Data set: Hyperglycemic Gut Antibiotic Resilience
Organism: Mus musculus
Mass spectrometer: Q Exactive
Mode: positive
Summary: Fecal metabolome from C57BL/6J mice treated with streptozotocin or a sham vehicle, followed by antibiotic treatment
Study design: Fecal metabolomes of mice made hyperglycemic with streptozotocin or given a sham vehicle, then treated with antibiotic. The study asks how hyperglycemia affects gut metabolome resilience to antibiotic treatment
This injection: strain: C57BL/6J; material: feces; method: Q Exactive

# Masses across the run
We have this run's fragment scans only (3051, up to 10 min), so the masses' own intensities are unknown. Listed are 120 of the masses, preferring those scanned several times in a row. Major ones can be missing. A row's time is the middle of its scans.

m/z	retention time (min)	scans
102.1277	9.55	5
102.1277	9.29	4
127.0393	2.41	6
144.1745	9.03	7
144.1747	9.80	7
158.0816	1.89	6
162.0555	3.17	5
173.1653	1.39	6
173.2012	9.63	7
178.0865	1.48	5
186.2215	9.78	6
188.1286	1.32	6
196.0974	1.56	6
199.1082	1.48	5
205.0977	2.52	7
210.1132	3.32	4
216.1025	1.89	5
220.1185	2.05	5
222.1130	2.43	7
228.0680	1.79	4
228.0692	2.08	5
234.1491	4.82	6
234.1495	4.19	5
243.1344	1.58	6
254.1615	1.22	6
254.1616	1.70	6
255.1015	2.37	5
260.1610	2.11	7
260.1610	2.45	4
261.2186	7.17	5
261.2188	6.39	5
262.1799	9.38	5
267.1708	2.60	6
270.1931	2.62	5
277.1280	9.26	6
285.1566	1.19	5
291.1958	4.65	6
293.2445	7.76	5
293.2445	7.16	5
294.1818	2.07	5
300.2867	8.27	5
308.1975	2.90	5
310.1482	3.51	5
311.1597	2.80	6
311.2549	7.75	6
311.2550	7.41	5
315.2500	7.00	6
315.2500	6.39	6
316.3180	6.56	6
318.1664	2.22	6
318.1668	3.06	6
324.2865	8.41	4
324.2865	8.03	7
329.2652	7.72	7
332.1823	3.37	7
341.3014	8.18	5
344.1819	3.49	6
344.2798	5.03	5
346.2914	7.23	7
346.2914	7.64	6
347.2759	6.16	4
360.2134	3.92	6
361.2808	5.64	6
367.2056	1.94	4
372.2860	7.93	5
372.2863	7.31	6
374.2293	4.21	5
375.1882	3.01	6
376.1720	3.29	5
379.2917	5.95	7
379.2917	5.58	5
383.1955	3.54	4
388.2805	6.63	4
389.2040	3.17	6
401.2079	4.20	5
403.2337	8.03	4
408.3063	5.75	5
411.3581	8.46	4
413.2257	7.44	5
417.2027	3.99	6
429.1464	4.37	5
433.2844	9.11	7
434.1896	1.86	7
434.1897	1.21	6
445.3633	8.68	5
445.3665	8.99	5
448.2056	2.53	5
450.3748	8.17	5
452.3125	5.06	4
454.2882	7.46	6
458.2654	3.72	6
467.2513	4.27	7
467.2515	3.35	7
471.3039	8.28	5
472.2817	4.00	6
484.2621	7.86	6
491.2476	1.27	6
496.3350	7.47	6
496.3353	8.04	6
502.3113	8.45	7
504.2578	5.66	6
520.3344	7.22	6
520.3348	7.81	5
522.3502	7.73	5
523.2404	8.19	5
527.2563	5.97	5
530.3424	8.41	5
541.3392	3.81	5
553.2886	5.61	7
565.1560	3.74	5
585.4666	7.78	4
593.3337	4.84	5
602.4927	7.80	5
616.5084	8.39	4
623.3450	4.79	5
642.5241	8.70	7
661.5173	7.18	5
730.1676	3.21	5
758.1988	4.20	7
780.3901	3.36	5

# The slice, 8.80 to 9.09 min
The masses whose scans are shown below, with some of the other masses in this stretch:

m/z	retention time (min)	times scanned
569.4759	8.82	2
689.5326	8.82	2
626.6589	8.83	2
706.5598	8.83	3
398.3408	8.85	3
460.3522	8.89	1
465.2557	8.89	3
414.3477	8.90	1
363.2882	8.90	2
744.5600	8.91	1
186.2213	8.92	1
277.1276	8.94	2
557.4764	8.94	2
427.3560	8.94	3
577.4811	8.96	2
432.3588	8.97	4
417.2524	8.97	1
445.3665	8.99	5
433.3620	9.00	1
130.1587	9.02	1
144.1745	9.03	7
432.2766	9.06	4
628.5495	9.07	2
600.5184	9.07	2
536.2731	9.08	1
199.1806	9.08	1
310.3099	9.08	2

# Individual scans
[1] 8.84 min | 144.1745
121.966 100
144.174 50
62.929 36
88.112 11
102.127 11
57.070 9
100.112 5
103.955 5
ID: Best ion formula, uncertain: C9H22N+. Much of the strong signal is not assigned to this ion.

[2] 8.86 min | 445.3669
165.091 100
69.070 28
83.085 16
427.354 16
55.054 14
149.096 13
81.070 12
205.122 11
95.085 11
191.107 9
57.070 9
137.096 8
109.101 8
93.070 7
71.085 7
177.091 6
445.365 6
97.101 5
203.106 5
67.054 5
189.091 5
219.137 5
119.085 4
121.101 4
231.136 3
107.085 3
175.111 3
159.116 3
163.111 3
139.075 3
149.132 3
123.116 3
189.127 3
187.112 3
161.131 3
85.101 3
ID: The ion is C29H49O3+. Estimated probability 1.00. Likely class: Prenol lipids.
Peak formulas, by exact mass: 55.054 C4H7+; 57.070 C4H9+; 67.054 C5H7+; 69.070 C5H9+; 71.085 C5H11+; 81.070 C6H9+; 83.085 C6H11+; 93.070 C7H9+; 95.085 C7H11+; 97.101 C7H13+; 109.101 C8H13+; 137.096 C9H13O+; 149.096 C10H13O+; 165.091 C10H13O2+; 177.091 C11H13O2+; 189.091 C12H13O2+; 191.107 C12H15O2+; 203.106 C13H15O2+; 205.122 C13H17O2+; 219.137 C14H19O2+; 427.354 C29H47O2+ (H2O lost); 445.365 precursor

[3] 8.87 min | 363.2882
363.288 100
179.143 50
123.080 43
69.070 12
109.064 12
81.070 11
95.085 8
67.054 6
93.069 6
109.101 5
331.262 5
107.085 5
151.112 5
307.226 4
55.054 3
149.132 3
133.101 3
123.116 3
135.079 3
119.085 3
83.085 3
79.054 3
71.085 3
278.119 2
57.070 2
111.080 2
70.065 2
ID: The ion is C23H39O3+. Estimated probability 1.00. Likely class: Fatty Acyls.
Peak formulas, by exact mass: 55.054 C4H7+; 57.070 C4H9+; 67.054 C5H7+; 69.070 C5H9+; 71.085 C5H11+; 79.054 C6H7+; 81.070 C6H9+; 83.085 C6H11+; 93.069 C7H9+; 95.085 C7H11+; 107.085 C8H11+; 109.064 C7H9O+; 109.101 C8H13+; 111.080 C7H11O+; 119.085 C9H11+; 123.080 C8H11O+; 123.116 C9H15+; 133.101 C10H13+; 135.079 C9H11O+; 149.132 C11H17+; 151.112 C10H15O+; 179.143 C12H19O+; 307.226 C19H31O3+ (C4H8 lost); 331.262 C22H35O2+ (CH4O lost); 363.288 precursor

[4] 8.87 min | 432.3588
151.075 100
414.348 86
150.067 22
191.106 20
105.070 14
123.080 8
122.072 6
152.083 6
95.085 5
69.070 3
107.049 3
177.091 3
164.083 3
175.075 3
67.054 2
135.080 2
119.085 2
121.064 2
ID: Formula C26H45N3O2 ([M+H]+), rings plus double bonds: 6. No structure assigned.
Peak formulas, by exact mass: 95.085 C7H11+; 105.070 C8H9+; 123.080 C8H11O+; 150.067 C7H8N3O+; 151.075 C9H11O2+; 152.083 C7H10N3O+; 191.106 C12H15O2+; 414.348 C26H44N3O+ (H2O lost)

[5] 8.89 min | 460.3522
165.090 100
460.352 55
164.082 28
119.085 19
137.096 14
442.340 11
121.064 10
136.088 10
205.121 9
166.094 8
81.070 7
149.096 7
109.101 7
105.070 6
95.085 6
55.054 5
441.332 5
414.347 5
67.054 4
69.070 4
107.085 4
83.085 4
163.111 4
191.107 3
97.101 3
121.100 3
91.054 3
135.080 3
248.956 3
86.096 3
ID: Tentative formulas, best first: C27H46N3O3+ 0.63; C25H51NO4P+ 0.16. The first would be C27H45N3O3 as [M+H]+. Assuming C27H46N3O3+: assigned ions: 442.340 C27H44N3O2+, 414.347 C26H44N3O+, 205.121 C13H17O2+, 165.090 C10H13O2+, 164.082 C8H10N3O+, 149.096 C10H13O+, 137.096 C9H13O+, 136.088 C7H10N3+, 121.064 C8H9O+, 119.085 C9H11+, 109.101 C8H13+, 107.085 C8H11+, 105.070 C8H9+, 95.085 C7H11+, 81.070 C6H9+, 69.070 C5H9+, 67.054 C5H7+, 55.054 C4H7+. Losses from the precursor: H2O to 442.340.

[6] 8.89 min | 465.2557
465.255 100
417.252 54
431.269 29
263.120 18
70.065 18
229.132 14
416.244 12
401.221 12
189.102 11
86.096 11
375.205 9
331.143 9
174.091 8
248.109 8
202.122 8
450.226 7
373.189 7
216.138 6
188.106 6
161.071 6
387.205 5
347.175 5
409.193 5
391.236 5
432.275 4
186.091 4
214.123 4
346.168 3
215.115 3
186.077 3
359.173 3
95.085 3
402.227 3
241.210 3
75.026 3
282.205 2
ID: Losses from the precursor: H2S to 431.269, CH4S to 417.252, C6H6 to 387.205. By mass alone: 86.096 C5H12N+, 70.065 C4H8N+.

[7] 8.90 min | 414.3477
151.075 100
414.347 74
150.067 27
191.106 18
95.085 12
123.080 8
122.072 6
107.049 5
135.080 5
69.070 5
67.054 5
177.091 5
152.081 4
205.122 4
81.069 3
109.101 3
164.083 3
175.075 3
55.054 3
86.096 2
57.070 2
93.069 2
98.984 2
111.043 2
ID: Elutes with scan 4, and the two masses fit one molecule, C26H45N3O2, as [M+H]+ there and [M+H-H2O]+ here. Going by this scan only: Tentative formulas, best first: C26H44N3O+ 0.26.

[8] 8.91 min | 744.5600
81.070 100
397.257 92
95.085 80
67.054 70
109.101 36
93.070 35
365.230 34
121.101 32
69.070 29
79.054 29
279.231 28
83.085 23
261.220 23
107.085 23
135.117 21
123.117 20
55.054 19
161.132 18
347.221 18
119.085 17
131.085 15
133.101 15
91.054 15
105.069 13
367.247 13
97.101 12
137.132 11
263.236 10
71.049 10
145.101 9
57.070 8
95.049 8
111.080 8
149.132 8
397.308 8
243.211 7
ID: Best ion formula, uncertain: C41H79NO8P+. Estimated probability 0.89. Likely class: Glycerophospholipids.
Peak formulas, by exact mass: 55.054 C4H7+; 57.070 C4H9+; 67.054 C5H7+; 69.070 C5H9+; 71.049 C4H7O+; 79.054 C6H7+; 81.070 C6H9+; 83.085 C6H11+; 91.054 C7H7+; 93.070 C7H9+; 95.049 C6H7O+; 95.085 C7H11+; 97.101 C7H13+; 105.069 C8H9+; 107.085 C8H11+; 109.101 C8H13+; 111.080 C7H11O+; 119.085 C9H11+; 121.101 C9H13+; 123.117 C9H15+; 131.085 C10H11+; 133.101 C10H13+; 135.117 C10H15+; 137.132 C10H17+; 145.101 C11H13+; 149.132 C11H17+; 161.132 C12H17+; 243.211 C18H27+; 261.220 C18H29O+; 263.236 C18H31O+; 279.231 C18H31O2+; 347.221 C21H31O4+; 367.247 C21H35O5+

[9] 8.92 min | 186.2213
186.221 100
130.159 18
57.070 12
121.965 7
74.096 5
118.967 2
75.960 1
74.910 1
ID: The ion is C12H28N+. Estimated probability 0.91. Likely class: Organonitrogen compounds. A better scan would help confirm this.
Peak formulas, by exact mass: 57.070 C4H9+; 74.096 C4H12N+; 130.159 C8H20N+ (C4H8 lost); 186.221 precursor

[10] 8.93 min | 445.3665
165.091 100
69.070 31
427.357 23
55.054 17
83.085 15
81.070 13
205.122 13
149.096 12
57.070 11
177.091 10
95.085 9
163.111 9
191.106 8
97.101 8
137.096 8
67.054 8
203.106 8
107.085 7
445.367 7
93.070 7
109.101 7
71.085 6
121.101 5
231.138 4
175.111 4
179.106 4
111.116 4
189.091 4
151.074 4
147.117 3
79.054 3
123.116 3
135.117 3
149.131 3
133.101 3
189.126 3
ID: The ion is C29H49O3+. Estimated probability 1.00. Likely class: Prenol lipids.
Peak formulas, by exact mass: 55.054 C4H7+; 57.070 C4H9+; 67.054 C5H7+; 69.070 C5H9+; 71.085 C5H11+; 81.070 C6H9+; 83.085 C6H11+; 93.070 C7H9+; 95.085 C7H11+; 97.101 C7H13+; 107.085 C8H11+; 109.101 C8H13+; 121.101 C9H13+; 137.096 C9H13O+; 149.096 C10H13O+; 163.111 C11H15O+; 165.091 C10H13O2+; 175.111 C12H15O+; 177.091 C11H13O2+; 191.106 C12H15O2+; 203.106 C13H15O2+; 205.122 C13H17O2+; 231.138 C15H19O2+; 427.357 C29H47O2+ (H2O lost); 445.367 precursor

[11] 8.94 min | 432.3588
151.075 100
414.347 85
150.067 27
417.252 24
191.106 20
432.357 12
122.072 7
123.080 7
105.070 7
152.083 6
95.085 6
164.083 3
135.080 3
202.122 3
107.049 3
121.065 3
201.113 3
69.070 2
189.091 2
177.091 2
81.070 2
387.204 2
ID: Best formula C26H45N3O2 as [M+H]+; not identified further.
Peak formulas, by exact mass: 95.085 C7H11+; 105.070 C8H9+; 122.072 C6H8N3+; 123.080 C8H11O+; 150.067 C7H8N3O+; 151.075 C9H11O2+; 152.083 C7H10N3O+; 191.106 C12H15O2+; 414.347 C26H44N3O+ (H2O lost); 432.357 precursor

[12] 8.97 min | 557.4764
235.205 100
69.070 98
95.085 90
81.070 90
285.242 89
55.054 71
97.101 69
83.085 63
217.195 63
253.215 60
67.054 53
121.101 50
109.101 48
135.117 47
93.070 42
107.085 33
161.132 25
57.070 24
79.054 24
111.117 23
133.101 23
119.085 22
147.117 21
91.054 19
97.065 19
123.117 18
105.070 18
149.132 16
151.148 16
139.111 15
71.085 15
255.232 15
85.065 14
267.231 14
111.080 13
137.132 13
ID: Tentative formulas, best first: C33H65O6+ 0.49. By mass alone: 111.117 C8H15+, 97.101 C7H13+, 83.085 C6H11+, 71.085 C5H11+, 69.070 C5H9+, 57.070 C4H9+, 55.054 C4H7+.

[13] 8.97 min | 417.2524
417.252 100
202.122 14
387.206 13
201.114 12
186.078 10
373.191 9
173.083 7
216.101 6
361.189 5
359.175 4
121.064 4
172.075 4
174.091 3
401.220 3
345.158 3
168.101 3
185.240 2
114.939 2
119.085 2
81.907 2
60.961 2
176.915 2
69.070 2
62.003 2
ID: Tentative formulas, best first: C27H33N2O2+ 0.37. Losses from the precursor: C4H8 to 361.189. By mass alone: 69.070 C5H9+.

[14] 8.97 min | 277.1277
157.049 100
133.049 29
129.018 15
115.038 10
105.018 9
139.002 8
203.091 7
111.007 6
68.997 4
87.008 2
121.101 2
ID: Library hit: Triethyl citrate; C12H20O7; [M+H]+; C(=O)(OCC)C(O)(CC(=O)OCC)CC(=O)OCC. Belongs to Organic acids and derivatives > Carboxylic acids and derivatives.
Peak formulas, by exact mass: 68.997 C3HO2+; 87.008 C3H3O3+; 105.018 C3H5O4+; 111.007 C5H3O3+; 115.038 C5H7O3+; 129.018 C5H5O4+; 133.049 C5H9O4+; 157.049 C7H9O4+; 203.091 C9H15O5+ (C3H6O2 lost)

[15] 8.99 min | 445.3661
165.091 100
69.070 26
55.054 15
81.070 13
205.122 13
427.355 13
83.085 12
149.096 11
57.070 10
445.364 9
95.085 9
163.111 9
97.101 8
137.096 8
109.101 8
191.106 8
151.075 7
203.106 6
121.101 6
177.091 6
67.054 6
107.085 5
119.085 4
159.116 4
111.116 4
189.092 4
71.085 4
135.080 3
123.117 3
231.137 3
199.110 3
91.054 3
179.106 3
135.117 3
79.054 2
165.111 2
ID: The ion is C29H49O3+. Estimated probability 1.00. Likely class: Prenol lipids.
Peak formulas, by exact mass: 55.054 C4H7+; 57.070 C4H9+; 67.054 C5H7+; 69.070 C5H9+; 81.070 C6H9+; 83.085 C6H11+; 95.085 C7H11+; 97.101 C7H13+; 107.085 C8H11+; 109.101 C8H13+; 111.116 C8H15+; 119.085 C9H11+; 121.101 C9H13+; 137.096 C9H13O+; 149.096 C10H13O+; 151.075 C9H11O2+; 159.116 C12H15+; 163.111 C11H15O+; 165.091 C10H13O2+; 177.091 C11H13O2+; 191.106 C12H15O2+; 203.106 C13H15O2+; 205.122 C13H17O2+; 427.355 C29H47O2+ (H2O lost); 445.364 precursor

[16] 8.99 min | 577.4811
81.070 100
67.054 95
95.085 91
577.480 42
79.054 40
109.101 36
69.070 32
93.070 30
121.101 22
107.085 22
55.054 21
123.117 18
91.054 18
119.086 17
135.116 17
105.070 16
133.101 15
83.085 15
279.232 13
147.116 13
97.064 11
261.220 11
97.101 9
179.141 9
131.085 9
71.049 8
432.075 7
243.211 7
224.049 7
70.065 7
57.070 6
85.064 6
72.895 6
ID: Best ion formula, uncertain: C36H65O5+. A better scan would help confirm this. Estimated probability 0.86.
Peak formulas, by exact mass: 55.054 C4H7+; 57.070 C4H9+; 67.054 C5H7+; 69.070 C5H9+; 71.049 C4H7O+; 79.054 C6H7+; 81.070 C6H9+; 83.085 C6H11+; 85.064 C5H9O+; 91.054 C7H7+; 93.070 C7H9+; 95.085 C7H11+; 97.064 C6H9O+; 97.101 C7H13+; 105.070 C8H9+; 107.085 C8H11+; 109.101 C8H13+; 119.086 C9H11+; 121.101 C9H13+; 123.117 C9H15+; 131.085 C10H11+; 133.101 C10H13+; 135.116 C10H15+; 147.116 C11H15+; 243.211 C18H27+; 261.220 C18H29O+; 279.232 C18H31O2+; 577.480 precursor

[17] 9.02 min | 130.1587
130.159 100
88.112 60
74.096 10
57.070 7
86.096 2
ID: The ion is C8H20N+. Estimated probability 0.98. Likely class: Organonitrogen compounds. A better scan would help confirm this.
Peak formulas, by exact mass: 57.070 C4H9+ (C4H11N lost); 74.096 C4H12N+ (C4H8 lost); 88.112 C5H14N+ (C3H6 lost); 130.159 precursor

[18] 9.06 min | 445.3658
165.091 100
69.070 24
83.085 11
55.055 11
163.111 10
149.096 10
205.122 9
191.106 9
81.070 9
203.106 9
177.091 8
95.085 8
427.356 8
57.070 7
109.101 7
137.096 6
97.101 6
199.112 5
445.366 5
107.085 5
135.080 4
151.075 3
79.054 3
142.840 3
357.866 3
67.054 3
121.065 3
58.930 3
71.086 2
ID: The ion is C29H49O3+. Estimated probability 1.00. Likely class: Prenol lipids.
Peak formulas, by exact mass: 55.055 C4H7+; 57.070 C4H9+; 69.070 C5H9+; 81.070 C6H9+; 83.085 C6H11+; 95.085 C7H11+; 97.101 C7H13+; 107.085 C8H11+; 109.101 C8H13+; 137.096 C9H13O+; 149.096 C10H13O+; 163.111 C11H15O+; 165.091 C10H13O2+; 177.091 C11H13O2+; 191.106 C12H15O2+; 199.112 C14H15O+; 203.106 C13H15O2+; 205.122 C13H17O2+; 427.356 C29H47O2+ (H2O lost); 445.366 precursor

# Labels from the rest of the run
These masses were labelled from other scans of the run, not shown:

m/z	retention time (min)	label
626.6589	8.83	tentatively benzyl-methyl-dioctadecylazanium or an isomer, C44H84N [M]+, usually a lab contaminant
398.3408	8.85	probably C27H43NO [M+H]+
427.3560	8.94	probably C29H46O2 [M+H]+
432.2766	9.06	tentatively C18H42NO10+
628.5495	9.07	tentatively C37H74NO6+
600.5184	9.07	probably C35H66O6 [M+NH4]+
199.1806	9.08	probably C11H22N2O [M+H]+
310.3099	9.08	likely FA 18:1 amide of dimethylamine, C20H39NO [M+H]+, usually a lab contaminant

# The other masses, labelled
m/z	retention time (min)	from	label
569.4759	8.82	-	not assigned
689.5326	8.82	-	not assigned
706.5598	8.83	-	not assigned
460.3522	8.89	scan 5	not assigned
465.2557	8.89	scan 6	not assigned
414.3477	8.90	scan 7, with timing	probably [M+H-H2O]+ of the molecule that gives 432.3588 (C26H45N3O2)
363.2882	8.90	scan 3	C23H39O3+
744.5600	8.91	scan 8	tentatively C41H79NO8P+
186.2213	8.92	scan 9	probably C12H28N+
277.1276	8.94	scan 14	putatively Triethyl citrate, C12H20O7 [M+H]+, usually a lab contaminant
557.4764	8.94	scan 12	not assigned
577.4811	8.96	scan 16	tentatively C36H65O5+
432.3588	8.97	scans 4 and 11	probably C26H45N3O2 [M+H]+
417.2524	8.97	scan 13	not assigned
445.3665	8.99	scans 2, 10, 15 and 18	C29H49O3+
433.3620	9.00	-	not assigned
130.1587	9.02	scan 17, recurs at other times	probably C8H20N+ (perhaps background, or a peak's tail)
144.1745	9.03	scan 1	tentatively C9H22N+ (the spectrum may be mixed)
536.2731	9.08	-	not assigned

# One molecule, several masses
- At 8.97 min, 2 masses probably come from one molecule, C26H45N3O2: 432.3588 [M+H]+ and 414.3477 [M+H-H2O]+.